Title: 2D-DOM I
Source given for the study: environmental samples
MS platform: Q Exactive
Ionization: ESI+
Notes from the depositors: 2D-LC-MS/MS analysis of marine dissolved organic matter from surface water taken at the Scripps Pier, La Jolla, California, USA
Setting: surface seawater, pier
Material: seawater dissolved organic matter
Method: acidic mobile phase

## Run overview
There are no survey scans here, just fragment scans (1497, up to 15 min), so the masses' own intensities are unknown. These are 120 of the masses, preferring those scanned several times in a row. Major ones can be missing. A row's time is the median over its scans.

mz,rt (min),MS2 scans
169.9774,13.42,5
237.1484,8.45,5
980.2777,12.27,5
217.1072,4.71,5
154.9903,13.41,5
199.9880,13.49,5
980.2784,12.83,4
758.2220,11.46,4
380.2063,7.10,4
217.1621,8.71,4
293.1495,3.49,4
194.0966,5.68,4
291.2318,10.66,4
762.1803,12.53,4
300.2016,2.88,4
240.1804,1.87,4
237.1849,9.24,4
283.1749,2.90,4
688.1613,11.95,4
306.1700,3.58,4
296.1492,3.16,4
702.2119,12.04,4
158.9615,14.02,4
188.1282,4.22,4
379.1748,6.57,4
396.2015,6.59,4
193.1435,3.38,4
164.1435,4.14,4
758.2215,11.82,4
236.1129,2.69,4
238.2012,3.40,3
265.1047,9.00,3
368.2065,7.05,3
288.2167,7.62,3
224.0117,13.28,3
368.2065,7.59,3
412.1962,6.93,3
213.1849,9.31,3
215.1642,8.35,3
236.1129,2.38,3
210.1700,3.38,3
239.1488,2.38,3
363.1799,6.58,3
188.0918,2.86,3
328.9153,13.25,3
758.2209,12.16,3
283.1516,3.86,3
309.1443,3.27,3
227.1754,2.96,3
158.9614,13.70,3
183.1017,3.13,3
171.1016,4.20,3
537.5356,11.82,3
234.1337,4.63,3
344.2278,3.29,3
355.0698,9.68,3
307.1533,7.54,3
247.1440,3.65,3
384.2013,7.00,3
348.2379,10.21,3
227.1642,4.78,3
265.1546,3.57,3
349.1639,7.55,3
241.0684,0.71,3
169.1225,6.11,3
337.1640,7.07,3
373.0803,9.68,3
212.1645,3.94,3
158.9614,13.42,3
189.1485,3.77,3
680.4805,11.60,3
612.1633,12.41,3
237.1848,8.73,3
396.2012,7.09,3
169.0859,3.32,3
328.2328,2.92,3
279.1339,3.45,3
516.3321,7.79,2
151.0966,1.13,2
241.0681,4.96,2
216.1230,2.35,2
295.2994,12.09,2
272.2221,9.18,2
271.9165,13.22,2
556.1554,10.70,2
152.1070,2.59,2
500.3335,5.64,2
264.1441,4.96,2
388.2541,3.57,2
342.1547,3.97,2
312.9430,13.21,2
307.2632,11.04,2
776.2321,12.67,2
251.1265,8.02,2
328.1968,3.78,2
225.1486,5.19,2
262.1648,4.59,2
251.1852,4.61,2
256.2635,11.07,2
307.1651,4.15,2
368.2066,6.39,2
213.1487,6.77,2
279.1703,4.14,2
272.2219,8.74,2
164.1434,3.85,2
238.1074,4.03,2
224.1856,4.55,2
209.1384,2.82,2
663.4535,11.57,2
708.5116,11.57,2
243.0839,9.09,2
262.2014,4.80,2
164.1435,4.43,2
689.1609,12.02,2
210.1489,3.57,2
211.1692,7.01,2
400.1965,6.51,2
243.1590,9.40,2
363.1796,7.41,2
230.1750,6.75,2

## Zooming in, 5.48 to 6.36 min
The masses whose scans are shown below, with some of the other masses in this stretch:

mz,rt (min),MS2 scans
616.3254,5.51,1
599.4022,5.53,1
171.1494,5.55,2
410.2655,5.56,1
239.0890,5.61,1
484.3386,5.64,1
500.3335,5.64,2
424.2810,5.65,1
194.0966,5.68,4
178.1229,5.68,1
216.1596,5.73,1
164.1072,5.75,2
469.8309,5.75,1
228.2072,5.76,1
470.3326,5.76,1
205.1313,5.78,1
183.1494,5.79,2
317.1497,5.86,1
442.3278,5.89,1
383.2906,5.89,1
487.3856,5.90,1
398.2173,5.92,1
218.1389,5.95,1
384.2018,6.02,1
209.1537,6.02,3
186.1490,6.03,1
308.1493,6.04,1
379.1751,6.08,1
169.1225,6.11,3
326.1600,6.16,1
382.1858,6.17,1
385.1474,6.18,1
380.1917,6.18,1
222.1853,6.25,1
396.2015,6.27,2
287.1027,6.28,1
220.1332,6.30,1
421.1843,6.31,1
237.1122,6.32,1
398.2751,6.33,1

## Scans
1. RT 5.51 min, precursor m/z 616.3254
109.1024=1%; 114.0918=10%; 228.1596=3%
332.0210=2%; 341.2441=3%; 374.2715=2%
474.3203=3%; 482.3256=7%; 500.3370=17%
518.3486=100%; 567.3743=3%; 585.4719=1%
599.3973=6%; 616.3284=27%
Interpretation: Tentative composition C30H51NO10P+.
Peak assignments: 114.0918 C6H12NO+; 518.3486 C30H48NO6+ (H3PO4 lost); 616.3284 C30H51NO10P+ precursor

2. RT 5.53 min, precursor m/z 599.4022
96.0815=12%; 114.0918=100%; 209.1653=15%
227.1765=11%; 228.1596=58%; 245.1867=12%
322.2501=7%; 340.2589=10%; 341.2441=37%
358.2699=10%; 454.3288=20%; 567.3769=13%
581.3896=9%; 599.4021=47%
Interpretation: Tentatively O=C(O)CCCCCNC(=O)CCCCCNC(=O)CCCCCNC(=O)CCCCCNC(=O)CCCCC(=O)O (C30H54N4O8, [M+H]+). Class: Fatty Acyls.
Peak assignments: 96.0815 C6H10N+; 114.0918 C6H12NO+; 209.1653 C12H21N2O+; 227.1765 C12H23N2O2+; 228.1596 C12H22NO3+; 245.1867 C12H25N2O3+; 322.2501 C18H32N3O2+; 341.2441 C18H33N2O4+; 358.2699 C18H36N3O4+; 454.3288 C24H44N3O5+ (C6H11NO3 lost); 567.3769 C29H51N4O7+ (CH4O lost); 599.4021 C30H55N4O8+ precursor
Possible structures for C30H54N4O8 [M+H]+ (probability): O=C(O)CCCCCNC(=O)CCCCCNC(=O)CCCCCNC(=O)CCCCCNC(=O)CCCCC(=O)O (0.52); other (0.48)

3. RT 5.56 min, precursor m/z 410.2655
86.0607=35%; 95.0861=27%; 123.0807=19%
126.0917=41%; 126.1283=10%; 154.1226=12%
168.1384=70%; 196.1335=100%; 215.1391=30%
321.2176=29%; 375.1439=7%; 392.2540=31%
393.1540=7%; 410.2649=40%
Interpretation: Tentative composition C21H36N3O5+.
Peak assignments: 86.0607 C4H8NO+; 95.0861 C7H11+; 123.0807 C8H11O+; 126.0917 C7H12NO+; 126.1283 C8H16N+; 154.1226 C9H16NO+; 168.1384 C10H18NO+; 196.1335 C11H18NO2+; 215.1391 C10H19N2O3+ (C11H17NO2 lost); 321.2176 C18H29N2O3+ (C3H7NO2 lost); 392.2540 C21H34N3O4+ (H2O lost); 410.2649 C21H36N3O5+ precursor

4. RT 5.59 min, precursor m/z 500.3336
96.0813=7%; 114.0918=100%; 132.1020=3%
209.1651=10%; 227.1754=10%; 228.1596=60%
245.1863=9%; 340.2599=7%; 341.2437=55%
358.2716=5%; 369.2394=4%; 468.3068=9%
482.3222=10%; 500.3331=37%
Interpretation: Ion C25H46N3O7+, likely [M+H]+ of C25H45N3O7; structure open. Class: Fatty Acyls.
Peak assignments: 96.0813 C6H10N+; 114.0918 C6H12NO+; 209.1651 C12H21N2O+; 227.1754 C12H23N2O2+; 228.1596 C12H22NO3+; 245.1863 C12H25N2O3+; 340.2599 C18H34N3O3+ (C7H12O4 lost); 341.2437 C18H33N2O4+ (C7H13NO3 lost); 358.2716 C18H36N3O4+ (C7H10O3 lost); 468.3068 C24H42N3O6+ (CH4O lost); 482.3222 C25H44N3O6+ (H2O lost); 500.3331 C25H46N3O7+ precursor
Possible structures for C25H45N3O7 [M+H]+ (probability): COC(=O)CCCCC(=O)NCCCCCC(=O)NCCCCCC(=O)NCCCCCC(=O)O (in silico) (0.13); other (0.87)

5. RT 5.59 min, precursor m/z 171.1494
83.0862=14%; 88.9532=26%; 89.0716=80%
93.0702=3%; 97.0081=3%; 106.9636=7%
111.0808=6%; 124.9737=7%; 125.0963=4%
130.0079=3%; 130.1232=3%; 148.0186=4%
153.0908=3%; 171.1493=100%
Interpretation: Ion C9H19N2O+, likely [M+H]+ of C9H18N2O; structure open.
Peak assignments: 83.0862 C6H11+ (C3H8N2O lost); 89.0716 C3H9N2O+ (C6H10 lost); 111.0808 C7H11O+ (C2H8N2 lost); 125.0963 C8H13O+ (CH6N2 lost); 171.1493 C9H19N2O+ precursor

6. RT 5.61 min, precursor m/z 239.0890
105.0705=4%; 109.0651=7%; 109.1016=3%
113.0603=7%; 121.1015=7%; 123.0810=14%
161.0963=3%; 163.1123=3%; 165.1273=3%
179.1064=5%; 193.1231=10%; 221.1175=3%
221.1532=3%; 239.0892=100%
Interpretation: The ion is C10H16NaO5+. This ion alone may not settle the call.
Peak assignments: 105.0705 C8H9+; 109.0651 C7H9O+ (C3H7NaO4 lost); 109.1016 C8H13+ (C2H3NaO5 lost); 113.0603 C6H9O2+ (C4H7NaO3 lost); 121.1015 C9H13+ (CH3NaO5 lost); 123.0810 C8H11O+ (C2H5NaO4 lost); 239.0892 C10H16NaO5+ precursor

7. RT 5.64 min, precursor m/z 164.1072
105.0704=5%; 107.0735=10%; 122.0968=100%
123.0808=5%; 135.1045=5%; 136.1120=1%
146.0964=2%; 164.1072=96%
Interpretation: Ion C10H14NO+, likely [M+H]+ of C10H13NO; structure open. Class: Benzene and substituted derivatives.
Peak assignments: 105.0704 C8H9+ (C2H5NO lost); 122.0968 C8H12N+ (C2H2O lost); 123.0808 C8H11O+ (C2H3N lost); 164.1072 C10H14NO+ precursor
Possible structures for C10H13NO [M+H]+ (probability): N-(2,4-Dimethylphenyl)acetamide, CC(=O)Nc1ccc(C)cc1C (0.06); N-(2,6-Dimethylphenyl)acetamide, CC(=O)Nc1c(C)cccc1C (0.05); other (0.89)

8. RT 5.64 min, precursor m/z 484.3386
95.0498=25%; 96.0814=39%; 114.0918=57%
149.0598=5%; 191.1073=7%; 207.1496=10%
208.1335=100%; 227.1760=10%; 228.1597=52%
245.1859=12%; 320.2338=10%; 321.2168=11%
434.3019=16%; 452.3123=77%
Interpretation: Ion C25H46N3O6+, likely [M+H]+ of C25H45N3O6; structure open.
Peak assignments: 95.0498 C6H7O+; 96.0814 C6H10N+; 114.0918 C6H12NO+; 149.0598 C9H9O2+; 191.1073 C12H15O2+; 207.1496 C12H19N2O+; 208.1335 C12H18NO2+; 227.1760 C12H23N2O2+; 228.1597 C12H22NO3+; 245.1859 C12H25N2O3+; 320.2338 C18H30N3O2+ (C7H16O4 lost); 434.3019 C24H40N3O4+; 452.3123 C24H42N3O5+ (CH4O lost)

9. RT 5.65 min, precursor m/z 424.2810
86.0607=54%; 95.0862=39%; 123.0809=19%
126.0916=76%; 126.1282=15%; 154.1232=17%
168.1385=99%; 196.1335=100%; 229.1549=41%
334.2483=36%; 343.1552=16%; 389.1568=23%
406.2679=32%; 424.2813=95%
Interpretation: The ion is C22H38N3O5+. Class: Carboxylic acids and derivatives.
Peak assignments: 86.0607 C4H8NO+; 95.0862 C7H11+; 123.0809 C8H11O+; 126.0916 C7H12NO+; 126.1282 C8H16N+; 154.1232 C9H16NO+; 168.1385 C10H18NO+; 196.1335 C11H18NO2+; 229.1549 C11H21N2O3+ (C11H17NO2 lost); 424.2813 C22H38N3O5+ precursor

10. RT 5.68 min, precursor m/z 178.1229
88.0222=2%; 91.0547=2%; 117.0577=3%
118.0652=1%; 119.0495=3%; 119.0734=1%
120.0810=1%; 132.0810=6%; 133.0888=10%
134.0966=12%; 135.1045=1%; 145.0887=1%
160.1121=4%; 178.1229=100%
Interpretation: The ion is C11H16NO+.
Peak assignments: 91.0547 C7H7+ (C4H9NO lost); 117.0577 C8H7N+•; 118.0652 C8H8N+ (C3H8O lost); 119.0495 C8H7O+ (C3H9N lost); 120.0810 C8H10N+ (C3H6O lost); 132.0810 C9H10N+ (C2H6O lost); 134.0966 C9H12N+ (C2H4O lost); 160.1121 C11H14N+ (H2O lost); 178.1229 C11H16NO+ precursor
Possible structures for C11H15NO [M+H]+ (probability): 4-(3-methylphenyl)morpholine, Cc1cccc(N2CCOCC2)c1 (0.23); other (0.77)

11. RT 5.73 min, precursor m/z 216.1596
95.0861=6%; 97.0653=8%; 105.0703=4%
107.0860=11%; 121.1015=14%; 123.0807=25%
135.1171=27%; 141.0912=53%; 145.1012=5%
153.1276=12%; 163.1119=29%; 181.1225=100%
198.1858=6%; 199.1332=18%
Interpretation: Ion C11H22NO3+, likely [M+NH4]+ of C11H18O3; structure open.
Peak assignments: 95.0861 C7H11+ (C4H11NO3 lost); 97.0653 C6H9O+ (C5H13NO2 lost); 107.0860 C8H11+; 121.1015 C9H13+; 123.0807 C8H11O+; 135.1171 C10H15+; 141.0912 C8H13O2+ (C3H9NO lost); 145.1012 C11H13+; 153.1276 C10H17O+ (CH5NO2 lost); 163.1119 C11H15O+ (2 H2O + NH3 lost); 181.1225 C11H17O2+ (H2O + NH3 lost); 199.1332 C11H19O3+ (NH3 lost)
Possible structures for C11H18O3 [M+NH4]+ (probability): 5-(6-oxoheptyl)oxolan-2-one, CC(=O)CCCCCC1CCC(=O)O1 (0.30); undecane-2,5,10-trione, CC(=O)CCCCC(=O)CCC(C)=O (0.12); CC(=O)CCCCC1OC(=O)CC1C (in silico) (0.04); other (0.54)

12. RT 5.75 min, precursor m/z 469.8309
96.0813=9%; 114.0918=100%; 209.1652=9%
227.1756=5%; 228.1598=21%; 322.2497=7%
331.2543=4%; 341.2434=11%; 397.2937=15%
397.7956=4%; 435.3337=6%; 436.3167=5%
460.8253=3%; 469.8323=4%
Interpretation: Low-mass fragments fit 114.0918 C6H12NO+, 96.0813 C6H10N+.

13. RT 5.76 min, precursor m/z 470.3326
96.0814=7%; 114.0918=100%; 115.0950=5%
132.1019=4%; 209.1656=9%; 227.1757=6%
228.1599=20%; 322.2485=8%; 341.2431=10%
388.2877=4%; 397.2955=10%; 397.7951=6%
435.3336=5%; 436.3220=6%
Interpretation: Low-mass fragments fit 114.0918 C6H12NO+, 96.0814 C6H10N+.

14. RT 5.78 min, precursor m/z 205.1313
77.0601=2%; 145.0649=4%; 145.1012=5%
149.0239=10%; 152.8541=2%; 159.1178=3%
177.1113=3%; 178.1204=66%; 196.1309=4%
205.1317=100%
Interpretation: Ion C10H18N2NaO+, likely [M+Na]+ of C10H18N2O; structure open. This ion alone may not settle the call.
Peak assignments: 178.1204 C9H17NNaO+ (HCN lost); 205.1317 C10H18N2NaO+ precursor

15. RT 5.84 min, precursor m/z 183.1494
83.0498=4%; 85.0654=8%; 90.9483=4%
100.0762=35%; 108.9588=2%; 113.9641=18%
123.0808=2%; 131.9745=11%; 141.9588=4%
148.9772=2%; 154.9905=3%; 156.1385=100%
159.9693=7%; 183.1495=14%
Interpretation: Appears at about the same time as scan 14, and together they fit one molecule, C10H18N2O, as [M+Na]+ there and [M+H]+ here. The ion is then C10H19N2O+.
Peak assignments: 85.0654 C5H9O+ (C5H10N2 lost); 100.0762 C5H10NO+ (C5H9N lost); 156.1385 C9H18NO+ (HCN lost); 183.1495 C10H19N2O+ precursor

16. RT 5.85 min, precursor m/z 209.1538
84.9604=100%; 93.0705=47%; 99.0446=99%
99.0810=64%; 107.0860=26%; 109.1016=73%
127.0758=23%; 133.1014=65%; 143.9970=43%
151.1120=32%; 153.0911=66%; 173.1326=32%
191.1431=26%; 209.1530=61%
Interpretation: Ion C13H21O2+, likely [M+H]+ of C13H20O2; structure open.
Peak assignments: 93.0705 C7H9+ (C6H12O2 lost); 99.0446 C5H7O2+ (C8H14 lost); 99.0810 C6H11O+ (C7H10O lost); 107.0860 C8H11+ (C5H10O2 lost); 109.1016 C8H13+ (C5H8O2 lost); 127.0758 C7H11O2+ (C6H10 lost); 133.1014 C10H13+ (C3H8O2 lost); 151.1120 C10H15O+ (C3H6O lost); 153.0911 C9H13O2+ (C4H8 lost); 173.1326 C13H17+ (2 H2O lost); 191.1431 C13H19O+ (H2O lost); 209.1530 C13H21O2+ precursor

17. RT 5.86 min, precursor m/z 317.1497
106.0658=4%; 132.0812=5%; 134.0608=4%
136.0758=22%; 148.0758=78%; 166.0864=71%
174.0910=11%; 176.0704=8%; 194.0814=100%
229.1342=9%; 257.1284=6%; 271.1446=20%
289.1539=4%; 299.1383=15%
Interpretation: Ion C17H21N2O4+, likely [M+H]+ of C17H20N2O4; structure open.
Peak assignments: 106.0658 C7H8N+; 132.0812 C9H10N+ (C8H11NO4 lost); 134.0608 C8H8NO+ (C9H13NO3 lost); 136.0758 C8H10NO+ (C9H11NO3 lost); 148.0758 C9H10NO+ (C8H11NO3 lost); 166.0864 C9H12NO2+ (C8H9NO2 lost); 174.0910 C11H12NO+ (C6H9NO3 lost); 176.0704 C10H10NO2+ (C7H11NO2 lost); 194.0814 C10H12NO3+ (C7H9NO lost); 229.1342 C14H17N2O+ (C3H4O3 lost); 257.1284 C15H17N2O2+ (C2H4O2 lost); 271.1446 C16H19N2O2+ (CH2O2 lost)
Possible structures for C17H20N2O4 [M+H]+ (probability): Cc1c(C=O)[nH]c(Cc2[nH]c(C=O)c(C)c2CCC(=O)O)c1C (in silico) (0.13); Cc1c(C=O)[nH]c(Cc2[nH]c(C=O)c(CCC(=O)O)c2C)c1C (in silico) (0.03); other (0.84)

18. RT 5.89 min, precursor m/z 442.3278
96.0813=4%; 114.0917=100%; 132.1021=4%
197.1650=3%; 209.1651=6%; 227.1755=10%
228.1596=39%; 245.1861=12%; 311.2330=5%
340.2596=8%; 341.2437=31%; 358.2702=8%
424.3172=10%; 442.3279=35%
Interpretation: Tentative composition C23H44N3O5+.
Peak assignments: 96.0813 C6H10N+; 114.0917 C6H12NO+; 209.1651 C12H21N2O+; 227.1755 C12H23N2O2+; 228.1596 C12H22NO3+; 245.1861 C12H25N2O3+ (C11H19NO2 lost); 311.2330 C17H31N2O3+ (C6H13NO2 lost); 340.2596 C18H34N3O3+ (C5H10O2 lost); 341.2437 C18H33N2O4+ (C5H11NO lost); 358.2702 C18H36N3O4+ (C5H8O lost); 424.3172 C23H42N3O4+ (H2O lost); 442.3279 C23H44N3O5+ precursor

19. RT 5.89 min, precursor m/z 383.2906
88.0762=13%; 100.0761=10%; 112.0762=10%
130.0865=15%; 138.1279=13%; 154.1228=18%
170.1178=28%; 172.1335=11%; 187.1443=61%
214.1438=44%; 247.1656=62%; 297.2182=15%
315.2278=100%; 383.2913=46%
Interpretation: Precursor loses C5H8 to 315.2278. Ranked ion formulas (unconfirmed): C21H39N2O4+ 0.83. If right, neutral C21H38N2O4, [M+H]+. Assuming C21H39N2O4+: assigned ions: 315.2278 C16H31N2O4+, 297.2182 C16H29N2O3+, 247.1656 C11H23N2O4+, 214.1438 C11H20NO3+, 187.1443 C9H19N2O2+, 172.1335 C9H18NO2+, 170.1178 C9H16NO2+, 154.1228 C9H16NO+, 138.1279 C9H16N+, 130.0865 C6H12NO2+, 112.0762 C6H10NO+, 100.0761 C5H10NO+, 88.0762 C4H10NO+.

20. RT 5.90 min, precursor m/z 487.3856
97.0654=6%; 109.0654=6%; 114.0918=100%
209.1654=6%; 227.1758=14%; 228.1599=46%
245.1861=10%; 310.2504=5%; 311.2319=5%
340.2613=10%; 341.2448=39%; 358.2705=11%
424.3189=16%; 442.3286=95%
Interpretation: Precursor loses C2H7N to 442.3286. Low-mass fragments fit 114.0918 C6H12NO+, 109.0654 C7H9O+, 97.0654 C6H9O+. Ranked ion formulas (unconfirmed): C25H51N4O5+ 0.37.

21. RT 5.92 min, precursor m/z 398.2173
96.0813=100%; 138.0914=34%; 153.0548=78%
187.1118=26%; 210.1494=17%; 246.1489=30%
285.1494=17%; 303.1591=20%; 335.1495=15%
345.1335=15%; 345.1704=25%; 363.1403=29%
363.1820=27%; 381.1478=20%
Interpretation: The ion is C20H32NO7+.
Peak assignments: 153.0548 C8H9O3+; 187.1118 C13H15O+; 210.1494 C12H20NO2+ (C8H12O5 lost); 246.1489 C15H20NO2+ (C5H12O5 lost); 285.1494 C18H21O3+; 303.1591 C18H23O4+; 335.1495 C18H23O6+; 345.1704 C20H25O5+ (2 H2O + NH3 lost); 363.1820 C20H27O6+ (H2O + NH3 lost)

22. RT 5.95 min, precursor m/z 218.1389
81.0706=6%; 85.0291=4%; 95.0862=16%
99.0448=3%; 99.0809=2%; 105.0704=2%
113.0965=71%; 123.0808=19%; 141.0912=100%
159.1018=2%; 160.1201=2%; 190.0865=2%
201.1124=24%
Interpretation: The ion is C10H20NO4+.
Peak assignments: 81.0706 C6H9+ (C4H11NO4 lost); 95.0862 C7H11+ (C3H9NO4 lost); 113.0965 C7H13O+ (C3H7NO3 lost); 123.0808 C8H11O+; 141.0912 C8H13O2+ (C2H7NO2 lost); 201.1124 C10H17O4+ (NH3 lost)

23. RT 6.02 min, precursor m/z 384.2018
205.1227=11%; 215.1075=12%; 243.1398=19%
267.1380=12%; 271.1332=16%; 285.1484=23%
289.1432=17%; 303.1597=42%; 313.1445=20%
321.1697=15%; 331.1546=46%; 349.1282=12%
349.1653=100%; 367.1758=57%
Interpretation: Ion C19H30NO7+, likely [M+NH4]+ of C19H26O7; structure open.
Peak assignments: 205.1227 C13H17O2+ (C6H13NO5 lost); 267.1380 C18H19O2+; 271.1332 C17H19O3+; 285.1484 C18H21O3+; 289.1432 C17H21O4+; 303.1597 C18H23O4+; 313.1445 C19H21O4+; 321.1697 C18H25O5+ (CH5NO2 lost); 331.1546 C19H23O5+ (2 H2O + NH3 lost); 349.1653 C19H25O6+ (H2O + NH3 lost); 367.1758 C19H27O7+ (NH3 lost)

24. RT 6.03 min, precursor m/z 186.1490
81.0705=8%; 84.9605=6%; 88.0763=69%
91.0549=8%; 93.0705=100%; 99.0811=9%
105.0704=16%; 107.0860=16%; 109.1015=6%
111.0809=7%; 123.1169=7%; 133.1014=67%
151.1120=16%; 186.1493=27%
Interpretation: Ion C10H20NO2+, likely [M+H]+ of C10H19NO2; structure open.
Peak assignments: 81.0705 C6H9+ (C4H11NO2 lost); 88.0763 C4H10NO+ (C6H10O lost); 91.0549 C7H7+; 93.0705 C7H9+; 99.0811 C6H11O+ (C4H9NO lost); 105.0704 C8H9+; 107.0860 C8H11+; 109.1015 C8H13+ (C2H7NO2 lost); 111.0809 C7H11O+ (C3H9NO lost); 123.1169 C9H15+ (CH5NO2 lost); 133.1014 C10H13+ (2 H2O + NH3 lost); 151.1120 C10H15O+ (H2O + NH3 lost); 186.1493 C10H20NO2+ precursor
Possible structures for C10H19NO2 [M+H]+ (probability): 1-morpholin-4-ylhexan-1-one, CCCCCC(=O)N1CCOCC1 (0.24); other (0.76)

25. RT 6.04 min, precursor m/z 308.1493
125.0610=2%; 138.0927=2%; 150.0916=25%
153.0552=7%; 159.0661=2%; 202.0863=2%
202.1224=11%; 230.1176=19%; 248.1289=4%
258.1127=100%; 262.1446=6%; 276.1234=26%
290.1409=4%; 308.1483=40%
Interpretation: Ion C16H22NO5+, likely [M+H]+ of C16H21NO5; structure open.
Peak assignments: 150.0916 C9H12NO+ (C7H10O4 lost); 153.0552 C8H9O3+ (C8H13NO2 lost); 202.1224 C13H16NO+ (C3H6O4 lost); 230.1176 C14H16NO2+ (C2H6O3 lost); 258.1127 C15H16NO3+; 262.1446 C15H20NO3+ (CH2O2 lost); 276.1234 C15H18NO4+ (CH4O lost); 308.1483 C16H22NO5+ precursor

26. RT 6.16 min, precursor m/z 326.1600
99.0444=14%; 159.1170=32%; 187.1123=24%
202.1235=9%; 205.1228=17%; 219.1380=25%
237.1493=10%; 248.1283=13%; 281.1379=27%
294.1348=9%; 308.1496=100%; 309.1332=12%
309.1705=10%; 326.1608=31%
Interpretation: Ion C16H24NO6+, likely [M+H]+ of C16H23NO6; structure open.
Peak assignments: 99.0444 C5H7O2+; 159.1170 C12H15+ (C4H9NO6 lost); 187.1123 C13H15O+ (C3H9NO5 lost); 202.1235 C13H16NO+ (C3H8O5 lost); 205.1228 C13H17O2+ (C3H7NO4 lost); 219.1380 C14H19O2+ (C2H5NO4 lost); 237.1493 C14H21O3+ (C2H3NO3 lost); 248.1283 C14H18NO3+ (C2H6O3 lost); 294.1348 C15H20NO5+ (CH4O lost); 308.1496 C16H22NO5+ (H2O lost); 309.1332 C16H21O6+ (NH3 lost); 326.1608 C16H24NO6+ precursor

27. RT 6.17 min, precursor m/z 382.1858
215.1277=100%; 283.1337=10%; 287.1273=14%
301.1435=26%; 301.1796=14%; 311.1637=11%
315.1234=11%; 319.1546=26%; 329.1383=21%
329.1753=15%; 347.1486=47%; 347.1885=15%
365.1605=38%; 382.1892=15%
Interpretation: The ion is C19H28NO7+.
Peak assignments: 215.1277 C11H19O4+ (C8H9NO3 lost); 283.1337 C18H19O3+; 301.1435 C18H21O4+; 315.1234 C18H19O5+; 319.1546 C18H23O5+ (CH5NO2 lost); 329.1383 C19H21O5+ (2 H2O + NH3 lost); 347.1486 C19H23O6+ (H2O + NH3 lost); 365.1605 C19H25O7+ (NH3 lost); 382.1892 C19H28NO7+ precursor

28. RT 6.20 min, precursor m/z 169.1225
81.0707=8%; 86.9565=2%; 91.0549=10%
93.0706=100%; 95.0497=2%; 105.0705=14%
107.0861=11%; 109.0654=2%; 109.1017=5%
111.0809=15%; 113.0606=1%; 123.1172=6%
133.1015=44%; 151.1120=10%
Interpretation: Ion C10H17O2+, likely [M+H]+ of C10H16O2; structure open.
Peak assignments: 81.0707 C6H9+ (C4H8O2 lost); 91.0549 C7H7+; 93.0706 C7H9+ (C3H8O2 lost); 105.0705 C8H9+; 107.0861 C8H11+ (C2H6O2 lost); 109.1017 C8H13+ (C2H4O2 lost); 111.0809 C7H11O+ (C3H6O lost); 123.1172 C9H15+ (CH2O2 lost); 133.1015 C10H13+ (2 H2O lost); 151.1120 C10H15O+ (H2O lost)

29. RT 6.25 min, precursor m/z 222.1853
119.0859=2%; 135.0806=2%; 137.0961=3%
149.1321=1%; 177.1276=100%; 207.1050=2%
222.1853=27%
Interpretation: The ion is C14H24NO+.
Peak assignments: 177.1276 C12H17O+ (C2H7N lost); 222.1853 C14H24NO+ precursor

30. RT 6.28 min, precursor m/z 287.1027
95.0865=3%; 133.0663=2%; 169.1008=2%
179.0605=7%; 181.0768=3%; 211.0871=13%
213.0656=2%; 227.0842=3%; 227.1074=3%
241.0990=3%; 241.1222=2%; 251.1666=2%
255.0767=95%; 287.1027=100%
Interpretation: Ion C15H15N2O4+, likely [M+H]+ of C15H14N2O4; structure open. Class: Harmala alkaloids.
Peak assignments: 179.0605 C12H7N2+ (C3H8O4 lost); 211.0871 C13H11N2O+ (C2H4O3 lost); 255.0767 C14H11N2O3+ (CH4O lost); 287.1027 C15H15N2O4+ precursor
Possible structures for C15H14N2O4 [M+H]+ (probability): COC(OC)c1nc(C(=O)O)cc2c1[nH]c1ccccc12 (in silico) (0.19); other (0.81)

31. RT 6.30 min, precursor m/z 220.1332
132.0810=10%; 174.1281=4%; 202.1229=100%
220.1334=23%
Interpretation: Ion C13H18NO2+, likely [M+H]+ of C13H17NO2; structure open.
Peak assignments: 132.0810 C9H10N+ (C4H8O2 lost); 174.1281 C12H16N+ (CH2O2 lost); 202.1229 C13H16NO+ (H2O lost); 220.1334 C13H18NO2+ precursor
Possible structures for C13H17NO2 [M+H]+ (probability): N-[4-(2-methylpropyl)phenyl]-2-oxopropanamide, CC(=O)C(=O)Nc1ccc(CC(C)C)cc1 (0.14); other (0.86)

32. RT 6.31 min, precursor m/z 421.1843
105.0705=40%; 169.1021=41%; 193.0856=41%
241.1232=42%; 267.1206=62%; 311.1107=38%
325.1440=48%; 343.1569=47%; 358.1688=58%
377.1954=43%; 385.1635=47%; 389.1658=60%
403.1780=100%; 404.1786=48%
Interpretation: Precursor loses 2 H2O to 385.1635, CO2 to 377.1954. Low-mass fragments fit 169.1021 C13H13+, 105.0705 C8H9+.

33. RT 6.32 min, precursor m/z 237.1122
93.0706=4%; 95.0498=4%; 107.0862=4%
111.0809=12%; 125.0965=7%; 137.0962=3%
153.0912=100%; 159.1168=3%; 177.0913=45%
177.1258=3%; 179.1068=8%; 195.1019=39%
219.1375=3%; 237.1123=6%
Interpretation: Ion C13H17O4+, likely [M+H]+ of C13H16O4; structure open.
Peak assignments: 107.0862 C8H11+ (C5H6O4 lost); 111.0809 C7H11O+ (C6H6O3 lost); 125.0965 C8H13O+ (C5H4O3 lost); 153.0912 C9H13O2+ (C4H4O2 lost); 177.0913 C11H13O2+ (C2H4O2 lost); 179.1068 C11H15O2+ (C2H2O2 lost); 195.1019 C11H15O3+ (C2H2O lost); 237.1123 C13H17O4+ precursor
Possible structures for C13H16O4 [M+H]+ (probability): (3-acetyl-4-hydroxy-2,5,6-trimethylphenyl) acetate, CC(=O)Oc1c(C)c(C)c(O)c(C(C)=O)c1C (0.07); (4-acetyloxy-2,3,5-trimethylphenyl) acetate, CC(=O)Oc1cc(C)c(OC(C)=O)c(C)c1C (0.05); (2-acetyloxy-3,4,5-trimethylphenyl) acetate, CC(=O)Oc1cc(C)c(C)c(C)c1OC(C)=O (0.03); CC(=O)C(=CC=CC(C(C)=O)=C(C)O)C(C)=O (in silico) (0.03); other (0.82)

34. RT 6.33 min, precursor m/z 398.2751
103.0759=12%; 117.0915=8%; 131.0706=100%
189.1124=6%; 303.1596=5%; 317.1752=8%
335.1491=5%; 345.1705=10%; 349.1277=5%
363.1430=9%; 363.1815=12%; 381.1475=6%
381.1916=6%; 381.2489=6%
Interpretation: Low-mass fragments fit 131.0706 C6H11O3+, 117.0915 C6H13O2+, 103.0759 C5H11O2+. Ranked ion formulas (unconfirmed): C18H40NO8+ 0.37.

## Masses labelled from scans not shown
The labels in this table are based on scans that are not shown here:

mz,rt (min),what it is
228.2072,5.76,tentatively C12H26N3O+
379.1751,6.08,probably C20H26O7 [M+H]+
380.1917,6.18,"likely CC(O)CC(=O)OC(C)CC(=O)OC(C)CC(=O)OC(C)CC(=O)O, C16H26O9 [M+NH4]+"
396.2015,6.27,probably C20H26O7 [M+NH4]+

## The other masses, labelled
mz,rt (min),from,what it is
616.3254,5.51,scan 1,tentatively C30H51NO10P+
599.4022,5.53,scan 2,"tentatively O=C(O)CCCCCNC(=O)CCCCCNC(=O)CCCCCNC(=O)CCCCCNC(=O)CCCCC(=O)O, C30H54N4O8 [M+H]+, usually a lab contaminant"
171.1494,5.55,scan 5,probably C9H18N2O [M+H]+
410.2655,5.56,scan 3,tentatively C21H36N3O5+
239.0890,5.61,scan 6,probably C10H16NaO5+
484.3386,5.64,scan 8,probably C25H45N3O6 [M+H]+
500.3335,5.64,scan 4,probably C25H45N3O7 [M+H]+
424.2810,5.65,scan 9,C22H38N3O5+
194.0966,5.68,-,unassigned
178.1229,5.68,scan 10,C11H16NO+
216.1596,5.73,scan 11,probably C11H18O3 [M+NH4]+
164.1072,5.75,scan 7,probably C10H13NO [M+H]+
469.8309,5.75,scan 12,unassigned
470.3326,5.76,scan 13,unassigned
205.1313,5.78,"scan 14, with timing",probably [M+Na]+ of the molecule that gives 183.1494 (C10H18N2O)
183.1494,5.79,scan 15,probably C10H18N2O [M+H]+
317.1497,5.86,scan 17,probably C17H20N2O4 [M+H]+
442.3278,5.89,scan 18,tentatively C23H44N3O5+
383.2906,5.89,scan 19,unassigned
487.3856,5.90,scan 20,unassigned
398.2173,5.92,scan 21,C20H32NO7+
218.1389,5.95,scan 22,C10H20NO4+
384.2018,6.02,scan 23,probably C19H26O7 [M+NH4]+
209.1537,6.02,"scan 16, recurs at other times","probably C13H20O2 [M+H]+ (perhaps background, or a peak's tail)"
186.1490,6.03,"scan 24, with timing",probably [M+NH4]+ of the molecule that gives 169.1225 (C10H16O2)
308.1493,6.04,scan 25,probably C16H21NO5 [M+H]+
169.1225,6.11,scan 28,probably C10H16O2 [M+H]+
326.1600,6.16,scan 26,probably C16H23NO6 [M+H]+
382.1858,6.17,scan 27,C19H28NO7+
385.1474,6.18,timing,probably [M+Na]+ of the molecule that gives 380.1917 (C16H26O9)
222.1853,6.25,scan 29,C14H24NO+
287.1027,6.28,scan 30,probably C15H14N2O4 [M+H]+
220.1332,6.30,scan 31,probably C13H17NO2 [M+H]+
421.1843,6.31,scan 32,unassigned
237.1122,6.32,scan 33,probably C13H16O4 [M+H]+
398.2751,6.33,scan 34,unassigned

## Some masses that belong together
- At 5.79 min, 2 masses probably come from one molecule, C10H18N2O: 183.1494 [M+H]+ and 205.1313 [M+Na]+.
- At 6.11 min, 2 masses probably come from one molecule, C10H16O2: 169.1225 [M+H]+ and 186.1490 [M+NH4]+.
- At 6.18 min, 2 masses probably come from one molecule, likely CC(O)CC(=O)OC(C)CC(=O)OC(C)CC(=O)OC(C)CC(=O)O (C16H26O9): 380.1917 [M+NH4]+ and 385.1474 [M+Na]+.